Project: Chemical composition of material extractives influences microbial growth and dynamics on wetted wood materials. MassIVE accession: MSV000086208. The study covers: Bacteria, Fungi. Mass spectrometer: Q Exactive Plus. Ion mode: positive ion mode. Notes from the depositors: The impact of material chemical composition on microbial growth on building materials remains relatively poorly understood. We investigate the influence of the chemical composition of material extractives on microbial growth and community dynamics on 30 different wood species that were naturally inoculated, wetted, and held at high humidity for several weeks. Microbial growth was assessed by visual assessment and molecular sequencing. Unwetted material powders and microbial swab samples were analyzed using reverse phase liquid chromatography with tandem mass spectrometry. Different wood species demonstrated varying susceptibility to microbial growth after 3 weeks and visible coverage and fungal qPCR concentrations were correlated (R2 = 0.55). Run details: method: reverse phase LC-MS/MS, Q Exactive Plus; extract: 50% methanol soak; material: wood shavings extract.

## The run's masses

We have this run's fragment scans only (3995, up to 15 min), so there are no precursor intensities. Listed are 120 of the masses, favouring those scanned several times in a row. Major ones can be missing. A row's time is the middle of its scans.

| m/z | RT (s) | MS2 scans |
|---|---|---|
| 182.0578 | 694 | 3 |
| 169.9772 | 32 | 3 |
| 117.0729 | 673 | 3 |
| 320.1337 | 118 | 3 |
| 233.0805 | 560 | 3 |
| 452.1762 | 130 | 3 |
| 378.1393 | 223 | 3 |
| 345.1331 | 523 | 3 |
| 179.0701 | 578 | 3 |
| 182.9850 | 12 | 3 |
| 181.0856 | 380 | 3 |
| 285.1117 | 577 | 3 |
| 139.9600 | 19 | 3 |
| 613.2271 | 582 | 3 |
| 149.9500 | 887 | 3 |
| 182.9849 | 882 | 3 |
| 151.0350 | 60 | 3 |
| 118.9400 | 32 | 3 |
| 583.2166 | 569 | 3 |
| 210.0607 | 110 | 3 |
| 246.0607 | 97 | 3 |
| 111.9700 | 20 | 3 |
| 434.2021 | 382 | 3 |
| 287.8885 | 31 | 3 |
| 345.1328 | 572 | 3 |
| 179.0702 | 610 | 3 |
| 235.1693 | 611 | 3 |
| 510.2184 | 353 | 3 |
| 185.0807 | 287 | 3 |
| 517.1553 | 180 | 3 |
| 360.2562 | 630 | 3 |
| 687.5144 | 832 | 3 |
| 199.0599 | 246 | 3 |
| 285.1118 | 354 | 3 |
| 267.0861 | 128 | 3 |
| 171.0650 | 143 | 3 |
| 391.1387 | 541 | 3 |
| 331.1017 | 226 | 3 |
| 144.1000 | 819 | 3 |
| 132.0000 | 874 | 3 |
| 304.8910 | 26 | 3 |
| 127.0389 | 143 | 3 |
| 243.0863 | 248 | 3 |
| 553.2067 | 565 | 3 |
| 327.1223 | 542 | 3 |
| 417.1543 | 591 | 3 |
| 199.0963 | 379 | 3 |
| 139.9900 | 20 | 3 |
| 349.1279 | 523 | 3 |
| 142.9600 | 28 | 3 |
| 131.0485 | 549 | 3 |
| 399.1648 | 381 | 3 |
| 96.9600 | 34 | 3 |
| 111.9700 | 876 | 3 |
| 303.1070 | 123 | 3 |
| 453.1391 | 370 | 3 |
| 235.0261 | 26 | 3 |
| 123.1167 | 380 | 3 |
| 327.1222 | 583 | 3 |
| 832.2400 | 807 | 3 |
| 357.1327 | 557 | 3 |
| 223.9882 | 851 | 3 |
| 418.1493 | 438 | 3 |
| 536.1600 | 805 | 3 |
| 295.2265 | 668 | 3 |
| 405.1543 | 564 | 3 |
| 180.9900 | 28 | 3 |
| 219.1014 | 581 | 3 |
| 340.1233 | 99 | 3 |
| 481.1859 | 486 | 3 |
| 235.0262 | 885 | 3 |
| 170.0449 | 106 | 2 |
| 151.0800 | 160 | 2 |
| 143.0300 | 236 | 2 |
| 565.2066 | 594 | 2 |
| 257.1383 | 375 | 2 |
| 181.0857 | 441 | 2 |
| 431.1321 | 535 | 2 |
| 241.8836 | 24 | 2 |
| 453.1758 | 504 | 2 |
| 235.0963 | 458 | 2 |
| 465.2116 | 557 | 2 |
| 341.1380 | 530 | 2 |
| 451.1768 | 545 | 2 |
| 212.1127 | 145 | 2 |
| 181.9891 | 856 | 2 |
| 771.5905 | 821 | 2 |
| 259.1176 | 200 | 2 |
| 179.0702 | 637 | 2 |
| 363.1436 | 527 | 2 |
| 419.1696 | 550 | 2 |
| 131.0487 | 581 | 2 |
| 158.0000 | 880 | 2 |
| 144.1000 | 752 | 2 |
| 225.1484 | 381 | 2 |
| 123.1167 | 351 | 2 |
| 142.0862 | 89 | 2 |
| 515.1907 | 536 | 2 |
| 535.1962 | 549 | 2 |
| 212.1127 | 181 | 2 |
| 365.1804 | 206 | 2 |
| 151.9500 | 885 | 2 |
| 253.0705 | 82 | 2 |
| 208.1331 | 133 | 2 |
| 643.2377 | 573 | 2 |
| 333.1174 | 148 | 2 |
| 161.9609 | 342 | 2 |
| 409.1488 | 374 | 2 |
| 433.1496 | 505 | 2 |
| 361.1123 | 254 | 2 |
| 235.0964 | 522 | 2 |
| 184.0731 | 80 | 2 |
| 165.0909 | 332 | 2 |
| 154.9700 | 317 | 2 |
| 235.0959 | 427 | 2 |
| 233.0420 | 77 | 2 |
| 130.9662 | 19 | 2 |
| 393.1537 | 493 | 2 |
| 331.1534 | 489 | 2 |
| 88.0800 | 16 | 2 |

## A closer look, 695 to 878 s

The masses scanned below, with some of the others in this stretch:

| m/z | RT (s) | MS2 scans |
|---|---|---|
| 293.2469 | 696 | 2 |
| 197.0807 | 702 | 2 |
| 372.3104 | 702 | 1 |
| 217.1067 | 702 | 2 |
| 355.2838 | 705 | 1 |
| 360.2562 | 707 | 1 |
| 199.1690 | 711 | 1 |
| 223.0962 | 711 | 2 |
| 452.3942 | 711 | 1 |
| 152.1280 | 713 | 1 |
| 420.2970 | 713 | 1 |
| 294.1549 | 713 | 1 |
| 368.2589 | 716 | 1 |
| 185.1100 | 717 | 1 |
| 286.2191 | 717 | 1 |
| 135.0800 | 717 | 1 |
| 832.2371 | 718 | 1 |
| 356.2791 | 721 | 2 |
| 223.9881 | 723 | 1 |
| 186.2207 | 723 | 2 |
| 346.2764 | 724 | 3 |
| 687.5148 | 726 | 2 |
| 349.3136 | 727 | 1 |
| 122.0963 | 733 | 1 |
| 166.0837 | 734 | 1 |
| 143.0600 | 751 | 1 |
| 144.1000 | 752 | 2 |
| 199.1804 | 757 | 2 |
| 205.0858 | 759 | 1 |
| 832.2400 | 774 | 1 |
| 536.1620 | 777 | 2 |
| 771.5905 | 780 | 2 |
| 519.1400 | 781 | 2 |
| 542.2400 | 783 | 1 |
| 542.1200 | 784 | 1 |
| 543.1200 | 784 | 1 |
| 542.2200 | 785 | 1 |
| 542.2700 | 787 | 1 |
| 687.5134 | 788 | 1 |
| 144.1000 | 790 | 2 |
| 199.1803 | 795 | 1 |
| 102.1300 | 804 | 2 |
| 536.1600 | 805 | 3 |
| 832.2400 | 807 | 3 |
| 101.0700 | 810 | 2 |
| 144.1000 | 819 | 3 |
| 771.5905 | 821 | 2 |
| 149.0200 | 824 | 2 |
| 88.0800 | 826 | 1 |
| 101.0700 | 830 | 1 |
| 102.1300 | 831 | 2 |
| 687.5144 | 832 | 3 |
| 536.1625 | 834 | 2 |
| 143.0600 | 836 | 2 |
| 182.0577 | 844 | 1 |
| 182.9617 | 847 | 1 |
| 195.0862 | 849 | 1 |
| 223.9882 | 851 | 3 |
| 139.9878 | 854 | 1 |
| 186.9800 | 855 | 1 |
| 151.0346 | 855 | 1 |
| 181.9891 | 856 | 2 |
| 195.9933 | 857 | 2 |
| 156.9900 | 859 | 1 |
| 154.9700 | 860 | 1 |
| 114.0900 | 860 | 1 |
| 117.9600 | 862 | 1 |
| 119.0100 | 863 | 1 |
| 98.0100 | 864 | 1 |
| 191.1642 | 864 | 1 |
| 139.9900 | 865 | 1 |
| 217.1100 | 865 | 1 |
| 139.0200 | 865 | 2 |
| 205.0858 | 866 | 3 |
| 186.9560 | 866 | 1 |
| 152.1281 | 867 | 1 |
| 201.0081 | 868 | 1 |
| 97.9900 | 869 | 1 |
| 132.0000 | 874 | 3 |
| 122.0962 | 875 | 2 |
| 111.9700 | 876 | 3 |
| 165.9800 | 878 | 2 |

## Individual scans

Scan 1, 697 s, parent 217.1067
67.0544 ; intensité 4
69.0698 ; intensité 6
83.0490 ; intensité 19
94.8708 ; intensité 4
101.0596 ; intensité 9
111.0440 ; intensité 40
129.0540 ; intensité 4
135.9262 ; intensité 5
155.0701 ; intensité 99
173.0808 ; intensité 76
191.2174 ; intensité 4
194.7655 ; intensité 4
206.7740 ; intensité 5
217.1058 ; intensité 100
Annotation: [M+H]+ of C10H16O5; best candidate, uncertain: Lactone G (AA-DEG), O=C1CCCCC(=O)OCCOCCO1.
Peak formulas, by exact mass:
217.1058 C10H17O5+ (precursor)
173.0808 C8H13O4+ (C2H4O lost)
155.0701 C8H11O3+ (C2H6O2 lost)
129.0540 C6H9O3+ (C4H8O2 lost)
111.0440 C6H7O2+
101.0596 C5H9O2+
83.0490 C5H7O+
69.0698 C5H9+
67.0544 C5H7+
Chance of each structure for C10H16O5 [M+H]+:
Lactone G (AA-DEG), O=C1CCCCC(=O)OCCOCCO1, p=0.60
something else, p=0.40

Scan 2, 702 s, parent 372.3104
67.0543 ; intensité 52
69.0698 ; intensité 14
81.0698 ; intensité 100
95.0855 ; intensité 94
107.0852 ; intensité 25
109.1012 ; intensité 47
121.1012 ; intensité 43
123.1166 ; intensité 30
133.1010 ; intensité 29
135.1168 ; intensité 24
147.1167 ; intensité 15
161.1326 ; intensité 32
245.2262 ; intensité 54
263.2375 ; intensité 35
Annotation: Level 3: C21H38O4 | [M+NH4]+ | MG 18:2 or isomer.
Peak formulas, by exact mass:
263.2375 C18H31O+
245.2262 C18H29+
161.1326 C12H17+
147.1167 C11H15+
135.1168 C10H15+
133.1010 C10H13+
123.1166 C9H15+
121.1012 C9H13+
109.1012 C8H13+
107.0852 C8H11+
95.0855 C7H11+
81.0698 C6H9+

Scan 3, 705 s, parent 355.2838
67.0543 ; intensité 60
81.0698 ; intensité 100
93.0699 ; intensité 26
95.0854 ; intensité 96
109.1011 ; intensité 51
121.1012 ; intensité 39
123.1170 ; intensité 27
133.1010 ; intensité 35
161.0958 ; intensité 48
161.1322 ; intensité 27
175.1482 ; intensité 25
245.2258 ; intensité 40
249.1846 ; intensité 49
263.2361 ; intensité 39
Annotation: Appears at about the same time as scan 2, and the two masses fit one molecule, C21H38O4, as [M+NH4]+ there and [M+H]+ here. The ion is then C21H39O4+.
Peak formulas, by exact mass:
263.2361 C18H31O+ (C3H8O3 lost)
245.2258 C18H29+
175.1482 C13H19+
161.1322 C12H17+
161.0958 C11H13O+
133.1010 C10H13+
123.1170 C9H15+
121.1012 C9H13+
109.1011 C8H13+
95.0854 C7H11+
93.0699 C7H9+
81.0698 C6H9+
67.0543 C5H7+

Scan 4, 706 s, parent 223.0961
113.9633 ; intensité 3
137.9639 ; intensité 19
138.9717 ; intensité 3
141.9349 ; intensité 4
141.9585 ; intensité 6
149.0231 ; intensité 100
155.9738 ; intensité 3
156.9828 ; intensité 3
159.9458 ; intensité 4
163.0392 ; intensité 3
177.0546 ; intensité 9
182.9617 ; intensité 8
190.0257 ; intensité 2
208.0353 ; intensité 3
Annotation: [M+H]+ of C12H14O4; best candidate, uncertain: Diethyl phthalate, CCOC(=O)c1ccccc1C(=O)OCC.
Peak formulas, by exact mass:
177.0546 C10H9O3+ (C2H6O lost)
149.0231 C8H5O3+ (C4H10O lost)
Chance of each structure for C12H14O4 [M+H]+:
Diethyl phthalate, CCOC(=O)c1ccccc1C(=O)OCC, p=0.57
something else, p=0.43

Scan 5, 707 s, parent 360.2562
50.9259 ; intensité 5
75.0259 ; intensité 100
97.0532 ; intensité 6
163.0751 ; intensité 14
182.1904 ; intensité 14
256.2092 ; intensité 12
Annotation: Ion formula probably C19H38NO3S+. This scan alone may not settle the call.
Peak formulas, by exact mass:
256.2092 C15H30NS+
182.1904 C12H24N+
163.0751 C10H11O2+
75.0259 C3H7S+

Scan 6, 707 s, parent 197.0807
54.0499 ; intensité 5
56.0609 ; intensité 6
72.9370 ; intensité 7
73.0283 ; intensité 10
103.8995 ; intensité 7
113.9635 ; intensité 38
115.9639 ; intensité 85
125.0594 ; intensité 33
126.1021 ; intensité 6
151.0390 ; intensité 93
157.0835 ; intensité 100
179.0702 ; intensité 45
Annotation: C10H13O4+; most likely C10H12O4 as [M+H]+. No structure assigned. Some main peaks are unassigned, so the spectrum may be mixed.

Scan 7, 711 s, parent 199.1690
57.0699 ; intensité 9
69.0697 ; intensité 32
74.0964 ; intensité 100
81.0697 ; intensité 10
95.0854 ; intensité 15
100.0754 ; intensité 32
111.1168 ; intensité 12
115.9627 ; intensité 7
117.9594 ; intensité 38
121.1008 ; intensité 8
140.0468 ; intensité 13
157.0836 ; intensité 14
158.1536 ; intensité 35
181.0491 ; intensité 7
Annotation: C12H23O2+; most likely C12H22O2 as [M+H]+. No structure assigned. Some main peaks are unassigned, so the spectrum may be mixed.

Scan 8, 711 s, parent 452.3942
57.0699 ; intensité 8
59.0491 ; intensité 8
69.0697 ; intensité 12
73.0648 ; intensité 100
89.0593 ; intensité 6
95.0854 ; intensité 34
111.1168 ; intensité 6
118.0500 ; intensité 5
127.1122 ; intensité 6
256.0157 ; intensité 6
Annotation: C24H54NO6+; most likely C24H50O6 as [M+NH4]+. No structure assigned. This scan alone may not settle the call.
Peak formulas, by exact mass:
127.1122 C8H15O+
111.1168 C8H15+
95.0854 C7H11+
73.0648 C4H9O+
69.0697 C5H9+
59.0491 C3H7O+
57.0699 C4H9+
Chance of each structure for C24H50O6 [M+NH4]+:
CCCCCCCCCCCCCCOCCOCCOCCOCCOCCO, p=0.46
something else, p=0.54

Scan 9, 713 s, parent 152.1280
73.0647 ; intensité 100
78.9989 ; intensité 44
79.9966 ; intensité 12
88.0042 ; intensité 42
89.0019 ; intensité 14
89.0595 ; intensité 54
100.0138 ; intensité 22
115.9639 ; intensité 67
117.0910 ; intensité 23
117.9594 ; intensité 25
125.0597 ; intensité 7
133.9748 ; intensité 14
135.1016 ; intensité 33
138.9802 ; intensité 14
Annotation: [M+NH4]+ of C6H14O3; best candidate, uncertain: 2-(2-Ethoxyethoxy)ethanol, CCOCCOCCO. Some main peaks are unassigned, so the spectrum may be mixed.

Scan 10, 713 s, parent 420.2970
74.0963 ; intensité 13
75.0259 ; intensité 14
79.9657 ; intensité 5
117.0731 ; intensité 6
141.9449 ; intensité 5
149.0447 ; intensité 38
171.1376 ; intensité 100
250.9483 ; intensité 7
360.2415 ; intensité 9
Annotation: Ranked ion formulas (unconfirmed): C22H46NO2S2+, score 0.63. If right, neutral C22H45NO2S2, [M+H]+. Assuming C22H46NO2S2+: peaks explained: 171.1376 C10H19O2+, 149.0447 C6H13S2+, 117.0731 C6H13S+, 75.0259 C3H7S+, 74.0963 C4H12N+.

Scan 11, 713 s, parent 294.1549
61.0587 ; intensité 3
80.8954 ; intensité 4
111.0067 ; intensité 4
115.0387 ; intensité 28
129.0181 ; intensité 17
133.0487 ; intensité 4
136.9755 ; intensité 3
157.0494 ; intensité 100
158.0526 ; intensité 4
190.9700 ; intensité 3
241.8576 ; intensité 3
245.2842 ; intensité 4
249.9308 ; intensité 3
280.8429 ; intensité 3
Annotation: Likely Triethyl citrate, CCOC(=O)CC(O)(CC(=O)OCC)C(=O)OCC (C12H20O7, [M+NH4]+).
Peak formulas, by exact mass:
157.0494 C7H9O4+
133.0487 C5H9O4+
129.0181 C5H5O4+
115.0387 C5H7O3+
111.0067 C5H3O3+
Chance of each structure for C12H20O7 [M+NH4]+:
Triethyl citrate, CCOC(=O)CC(O)(CC(=O)OCC)C(=O)OCC, p=0.86
something else, p=0.14

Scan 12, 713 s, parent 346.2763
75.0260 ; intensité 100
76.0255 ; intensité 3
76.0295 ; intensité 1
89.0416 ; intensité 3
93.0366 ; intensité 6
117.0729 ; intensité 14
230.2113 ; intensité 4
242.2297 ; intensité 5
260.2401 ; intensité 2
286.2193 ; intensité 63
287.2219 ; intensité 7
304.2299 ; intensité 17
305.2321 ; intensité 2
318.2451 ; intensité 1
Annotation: Ranked ion formulas (unconfirmed): C19H40NO2S+, score 0.11. Losses from the precursor: C3H6 to 304.2299.

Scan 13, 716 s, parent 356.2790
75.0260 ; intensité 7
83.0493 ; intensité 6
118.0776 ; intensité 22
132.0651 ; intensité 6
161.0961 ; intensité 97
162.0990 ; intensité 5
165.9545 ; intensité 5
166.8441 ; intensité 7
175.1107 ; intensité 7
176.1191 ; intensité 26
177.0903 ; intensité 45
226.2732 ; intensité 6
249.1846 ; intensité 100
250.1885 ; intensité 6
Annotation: Ion formula probably C20H38NO4+.
Peak formulas, by exact mass:
177.0903 C11H13O2+
176.1191 C12H16O+•
175.1107 C12H15O+
161.0961 C11H13O+
118.0776 C9H10+•
83.0493 C5H7O+

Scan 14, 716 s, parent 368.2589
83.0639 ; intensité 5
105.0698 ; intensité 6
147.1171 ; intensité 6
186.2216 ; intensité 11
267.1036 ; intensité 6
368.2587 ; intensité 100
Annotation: Ion formula probably C24H34NO2+.
Peak formulas, by exact mass:
368.2587 C24H34NO2+ (precursor)
186.2216 C12H28N+
147.1171 C11H15+
105.0698 C8H9+
Chance of each structure for C24H33NO2 [M+H]+:
4-[(4-decylphenyl)methylamino]benzoic acid, CCCCCCCCCCc1ccc(CNc2ccc(C(=O)O)cc2)cc1, p=0.08
COc1ccc(C2(CCNC(C)c3ccccc3)CCOC(C)(C)C2)cc1, p=0.05
CC(ON(C(c1ccccc1)C(C)(C)C)C(C)(C)CC=O)c1ccccc1, p=0.03
something else, p=0.84

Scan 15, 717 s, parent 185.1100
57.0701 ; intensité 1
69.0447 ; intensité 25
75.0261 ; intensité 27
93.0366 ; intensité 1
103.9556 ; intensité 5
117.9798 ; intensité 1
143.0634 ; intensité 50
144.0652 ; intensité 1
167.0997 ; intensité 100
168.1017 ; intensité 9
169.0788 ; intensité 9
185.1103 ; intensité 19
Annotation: Losses from the precursor: H2O to 167.0997, C3H6 to 143.0634. Small ions: 69.0447 C3H5N2+.

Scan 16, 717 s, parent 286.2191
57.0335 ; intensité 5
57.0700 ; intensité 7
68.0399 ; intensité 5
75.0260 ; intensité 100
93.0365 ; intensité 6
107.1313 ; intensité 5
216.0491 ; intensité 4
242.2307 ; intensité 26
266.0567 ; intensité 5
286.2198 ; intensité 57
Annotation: Ranked ion formulas (unconfirmed): C16H32NOS+, score 0.58. If right, neutral C16H31NOS, [M+H]+. Assuming C16H32NOS+: peaks explained: 93.0365 C3H9OS+, 75.0260 C3H7S+, 57.0700 C4H9+, 57.0335 C3H5O+.

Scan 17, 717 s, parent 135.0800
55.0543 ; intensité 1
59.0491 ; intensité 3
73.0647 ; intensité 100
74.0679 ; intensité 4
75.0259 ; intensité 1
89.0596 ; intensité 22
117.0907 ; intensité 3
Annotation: The ion is C9H11O+.

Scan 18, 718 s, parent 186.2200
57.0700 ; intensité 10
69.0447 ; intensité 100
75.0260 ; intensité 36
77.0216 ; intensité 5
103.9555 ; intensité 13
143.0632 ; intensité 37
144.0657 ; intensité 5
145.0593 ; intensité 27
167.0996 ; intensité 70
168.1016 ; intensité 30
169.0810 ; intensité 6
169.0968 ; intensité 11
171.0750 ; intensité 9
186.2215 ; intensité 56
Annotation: Small ions: 57.0700 C4H9+.

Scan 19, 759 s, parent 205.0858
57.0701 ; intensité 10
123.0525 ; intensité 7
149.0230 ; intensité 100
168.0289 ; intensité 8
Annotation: The ion is C12H13O3+.
Peak formulas, by exact mass:
149.0230 C8H5O3+ (C4H8 lost)
57.0701 C4H9+

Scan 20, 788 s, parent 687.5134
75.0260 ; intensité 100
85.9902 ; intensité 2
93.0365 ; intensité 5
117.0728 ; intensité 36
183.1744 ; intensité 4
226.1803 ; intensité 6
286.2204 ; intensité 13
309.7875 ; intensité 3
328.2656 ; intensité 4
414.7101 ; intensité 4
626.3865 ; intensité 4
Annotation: Ranked ion formulas (unconfirmed): C41H71N2O4S+, score 0.12.

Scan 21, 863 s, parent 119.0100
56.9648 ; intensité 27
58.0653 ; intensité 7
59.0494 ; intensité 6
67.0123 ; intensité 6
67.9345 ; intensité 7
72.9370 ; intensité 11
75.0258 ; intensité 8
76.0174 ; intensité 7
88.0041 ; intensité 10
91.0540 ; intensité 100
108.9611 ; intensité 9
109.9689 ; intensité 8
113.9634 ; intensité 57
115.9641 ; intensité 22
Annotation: Unassigned.

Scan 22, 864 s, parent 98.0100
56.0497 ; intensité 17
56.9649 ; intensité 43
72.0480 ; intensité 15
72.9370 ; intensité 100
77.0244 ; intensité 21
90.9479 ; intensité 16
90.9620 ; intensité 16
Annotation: Reads as inorganic or metal-containing ion.

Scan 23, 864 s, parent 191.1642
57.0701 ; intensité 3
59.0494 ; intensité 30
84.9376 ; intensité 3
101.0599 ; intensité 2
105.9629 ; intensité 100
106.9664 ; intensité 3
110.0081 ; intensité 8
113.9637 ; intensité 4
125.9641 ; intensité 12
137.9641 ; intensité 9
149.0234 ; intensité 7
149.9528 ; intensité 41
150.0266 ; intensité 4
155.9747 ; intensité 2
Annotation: C10H23O3+; most likely C10H22O3 as [M+H]+. No structure assigned. Some main peaks are unassigned, so the spectrum may be mixed.

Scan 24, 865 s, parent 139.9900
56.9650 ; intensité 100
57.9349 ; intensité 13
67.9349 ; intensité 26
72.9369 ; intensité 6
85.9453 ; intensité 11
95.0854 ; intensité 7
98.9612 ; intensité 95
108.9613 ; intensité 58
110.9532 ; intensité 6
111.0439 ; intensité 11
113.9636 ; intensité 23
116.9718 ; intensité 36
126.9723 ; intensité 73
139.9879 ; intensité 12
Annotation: Reads as inorganic or metal-containing ion.

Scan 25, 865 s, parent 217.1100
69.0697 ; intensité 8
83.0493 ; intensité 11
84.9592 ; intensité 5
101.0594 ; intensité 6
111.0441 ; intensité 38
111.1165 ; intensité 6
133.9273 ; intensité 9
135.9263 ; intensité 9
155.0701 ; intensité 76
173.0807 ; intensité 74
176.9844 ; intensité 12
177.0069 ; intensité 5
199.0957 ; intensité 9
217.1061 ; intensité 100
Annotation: Small ions: 111.1165 C8H15+, 83.0493 C5H7O+, 69.0697 C5H9+.

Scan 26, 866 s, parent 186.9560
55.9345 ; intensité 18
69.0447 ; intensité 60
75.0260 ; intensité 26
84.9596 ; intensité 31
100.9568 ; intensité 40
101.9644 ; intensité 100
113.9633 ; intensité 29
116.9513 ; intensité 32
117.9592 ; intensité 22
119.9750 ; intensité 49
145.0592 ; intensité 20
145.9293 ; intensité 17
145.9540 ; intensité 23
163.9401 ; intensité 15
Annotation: Reads as inorganic or metal-containing ion.

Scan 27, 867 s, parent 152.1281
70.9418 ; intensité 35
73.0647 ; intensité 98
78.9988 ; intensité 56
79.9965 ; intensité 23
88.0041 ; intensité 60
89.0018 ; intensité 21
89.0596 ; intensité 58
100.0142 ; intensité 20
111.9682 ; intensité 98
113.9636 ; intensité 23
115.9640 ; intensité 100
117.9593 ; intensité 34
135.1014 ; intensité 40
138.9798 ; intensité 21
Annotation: The ion is C6H18NO3+. Some main peaks are unassigned, so the spectrum may be mixed.

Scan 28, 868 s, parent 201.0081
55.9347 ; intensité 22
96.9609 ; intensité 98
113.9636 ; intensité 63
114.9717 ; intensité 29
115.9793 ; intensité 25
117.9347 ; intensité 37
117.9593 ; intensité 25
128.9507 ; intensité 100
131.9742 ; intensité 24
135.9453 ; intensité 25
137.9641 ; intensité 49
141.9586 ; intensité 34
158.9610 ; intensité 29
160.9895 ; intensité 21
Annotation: Reads as inorganic or metal-containing ion.

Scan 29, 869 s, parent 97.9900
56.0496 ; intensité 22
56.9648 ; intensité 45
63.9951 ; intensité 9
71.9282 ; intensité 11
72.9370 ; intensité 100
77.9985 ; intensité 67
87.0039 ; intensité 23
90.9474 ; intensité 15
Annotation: Reads as inorganic or metal-containing ion. This scan alone may not settle the call.

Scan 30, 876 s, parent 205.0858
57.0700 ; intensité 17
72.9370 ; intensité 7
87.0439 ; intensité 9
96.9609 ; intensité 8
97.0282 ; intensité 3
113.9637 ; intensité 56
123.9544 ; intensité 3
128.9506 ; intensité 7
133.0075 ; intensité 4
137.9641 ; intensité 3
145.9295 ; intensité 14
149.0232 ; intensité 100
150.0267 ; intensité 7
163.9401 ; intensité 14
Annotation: Tentatively Monobutyl phthalate, CCCCOC(=O)c1ccccc1C(=O)O or a related isomer (C12H14O4, [M+H-H2O]+).
Peak formulas, by exact mass:
149.0232 C8H5O3+ (C4H8 lost)
87.0439 C4H7O2+
57.0700 C4H9+
Chance of each structure for C12H14O4 [M+H-H2O]+:
Monobutyl phthalate, CCCCOC(=O)c1ccccc1C(=O)O, p=0.28
something else, p=0.72

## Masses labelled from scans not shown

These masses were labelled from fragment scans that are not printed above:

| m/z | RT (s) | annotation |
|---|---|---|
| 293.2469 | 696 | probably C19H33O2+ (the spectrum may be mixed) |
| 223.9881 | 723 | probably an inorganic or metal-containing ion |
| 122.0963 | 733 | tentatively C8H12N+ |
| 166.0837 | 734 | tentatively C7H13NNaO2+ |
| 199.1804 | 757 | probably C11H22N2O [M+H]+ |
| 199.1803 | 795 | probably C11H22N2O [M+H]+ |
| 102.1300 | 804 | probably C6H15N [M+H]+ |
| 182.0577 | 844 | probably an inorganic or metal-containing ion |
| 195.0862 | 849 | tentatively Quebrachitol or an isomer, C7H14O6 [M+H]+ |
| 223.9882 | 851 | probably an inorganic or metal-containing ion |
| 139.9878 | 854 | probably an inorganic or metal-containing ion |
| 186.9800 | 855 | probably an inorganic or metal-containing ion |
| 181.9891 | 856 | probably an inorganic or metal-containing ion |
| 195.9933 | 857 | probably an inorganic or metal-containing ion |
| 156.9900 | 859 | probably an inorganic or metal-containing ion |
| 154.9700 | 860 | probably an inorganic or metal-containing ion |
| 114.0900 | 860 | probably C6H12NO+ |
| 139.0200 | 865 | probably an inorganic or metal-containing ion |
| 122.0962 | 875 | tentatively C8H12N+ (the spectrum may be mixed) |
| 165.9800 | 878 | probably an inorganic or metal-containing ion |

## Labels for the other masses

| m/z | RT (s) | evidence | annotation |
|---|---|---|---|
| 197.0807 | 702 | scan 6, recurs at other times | probably C10H12O4 [M+H]+ (the spectrum may be mixed) (perhaps background, or a peak's tail) |
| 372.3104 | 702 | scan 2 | tentatively MG 18:2 or an isomer, C21H38O4 [M+NH4]+ |
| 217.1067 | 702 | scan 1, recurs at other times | tentatively Lactone G (AA-DEG), C10H16O5 [M+H]+, usually a lab contaminant (perhaps background, or a peak's tail) |
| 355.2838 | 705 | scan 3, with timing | probably [M+H]+ of the molecule that gives 372.3104 (tentatively MG 18:2 or an isomer) |
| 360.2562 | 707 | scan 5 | tentatively C19H38NO3S+ |
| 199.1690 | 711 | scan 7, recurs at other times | probably C12H22O2 [M+H]+ (the spectrum may be mixed) (perhaps background, or a peak's tail) |
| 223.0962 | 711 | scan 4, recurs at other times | tentatively Diethyl phthalate, C12H14O4 [M+H]+, usually a lab contaminant (perhaps background, or a peak's tail) |
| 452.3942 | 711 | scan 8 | probably C24H50O6 [M+NH4]+ |
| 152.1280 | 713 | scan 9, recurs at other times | tentatively 2-(2-Ethoxyethoxy)ethanol, C6H14O3 [M+NH4]+ (the spectrum may be mixed), usually a lab contaminant (perhaps background, or a peak's tail) |
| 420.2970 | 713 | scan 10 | no label |
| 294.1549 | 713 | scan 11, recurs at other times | likely Triethyl citrate, C12H20O7 [M+NH4]+, usually a lab contaminant (perhaps background, or a peak's tail) |
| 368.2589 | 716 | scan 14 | tentatively C24H34NO2+ |
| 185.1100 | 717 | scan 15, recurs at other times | no label (perhaps background, or a peak's tail) |
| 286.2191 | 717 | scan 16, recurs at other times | no label (perhaps background, or a peak's tail) |
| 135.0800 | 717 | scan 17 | probably C9H11O+ |
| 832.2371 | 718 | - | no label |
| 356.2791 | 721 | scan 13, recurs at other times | tentatively C20H38NO4+ (perhaps background, or a peak's tail) |
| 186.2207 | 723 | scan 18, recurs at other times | no label (perhaps background, or a peak's tail) |
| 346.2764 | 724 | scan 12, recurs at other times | no label (perhaps background, or a peak's tail) |
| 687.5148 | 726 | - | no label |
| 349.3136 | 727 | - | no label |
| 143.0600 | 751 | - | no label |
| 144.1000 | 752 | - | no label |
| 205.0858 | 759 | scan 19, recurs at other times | C12H13O3+ (perhaps background, or a peak's tail) |
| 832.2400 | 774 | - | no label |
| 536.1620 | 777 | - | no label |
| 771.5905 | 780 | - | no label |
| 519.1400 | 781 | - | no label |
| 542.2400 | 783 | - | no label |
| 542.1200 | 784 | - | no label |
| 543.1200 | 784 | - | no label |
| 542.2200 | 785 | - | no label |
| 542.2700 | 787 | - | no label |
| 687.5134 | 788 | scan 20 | no label |
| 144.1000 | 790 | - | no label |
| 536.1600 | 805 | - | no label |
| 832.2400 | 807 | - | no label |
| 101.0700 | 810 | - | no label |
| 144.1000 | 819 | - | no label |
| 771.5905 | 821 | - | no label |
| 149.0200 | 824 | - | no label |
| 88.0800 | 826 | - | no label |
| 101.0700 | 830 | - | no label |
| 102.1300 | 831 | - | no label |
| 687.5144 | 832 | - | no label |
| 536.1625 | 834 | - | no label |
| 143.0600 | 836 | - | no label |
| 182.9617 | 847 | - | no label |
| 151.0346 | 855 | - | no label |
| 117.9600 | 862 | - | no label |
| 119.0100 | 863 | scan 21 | no label |
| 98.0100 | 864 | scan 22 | probably an inorganic or metal-containing ion |
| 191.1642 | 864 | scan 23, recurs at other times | probably C10H22O3 [M+H]+ (the spectrum may be mixed) (perhaps background, or a peak's tail) |
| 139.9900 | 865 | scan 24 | probably an inorganic or metal-containing ion |
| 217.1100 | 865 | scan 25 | no label |
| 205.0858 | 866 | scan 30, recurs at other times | tentatively Monobutyl phthalate or an isomer, C12H14O4 [M+H-H2O]+, usually a lab contaminant (perhaps background, or a peak's tail) |
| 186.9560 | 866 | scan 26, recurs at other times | probably an inorganic or metal-containing ion (perhaps background, or a peak's tail) |
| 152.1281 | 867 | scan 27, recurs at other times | probably C6H18NO3+ (the spectrum may be mixed) (perhaps background, or a peak's tail) |
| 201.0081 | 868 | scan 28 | probably an inorganic or metal-containing ion |
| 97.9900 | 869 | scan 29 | probably an inorganic or metal-containing ion |
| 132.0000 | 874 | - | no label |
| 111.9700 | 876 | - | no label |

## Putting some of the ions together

- At 702 s, 2 masses probably come from one molecule, tentatively MG 18:2 or an isomer (C21H38O4): 372.3104 [M+NH4]+ and 355.2838 [M+H]+.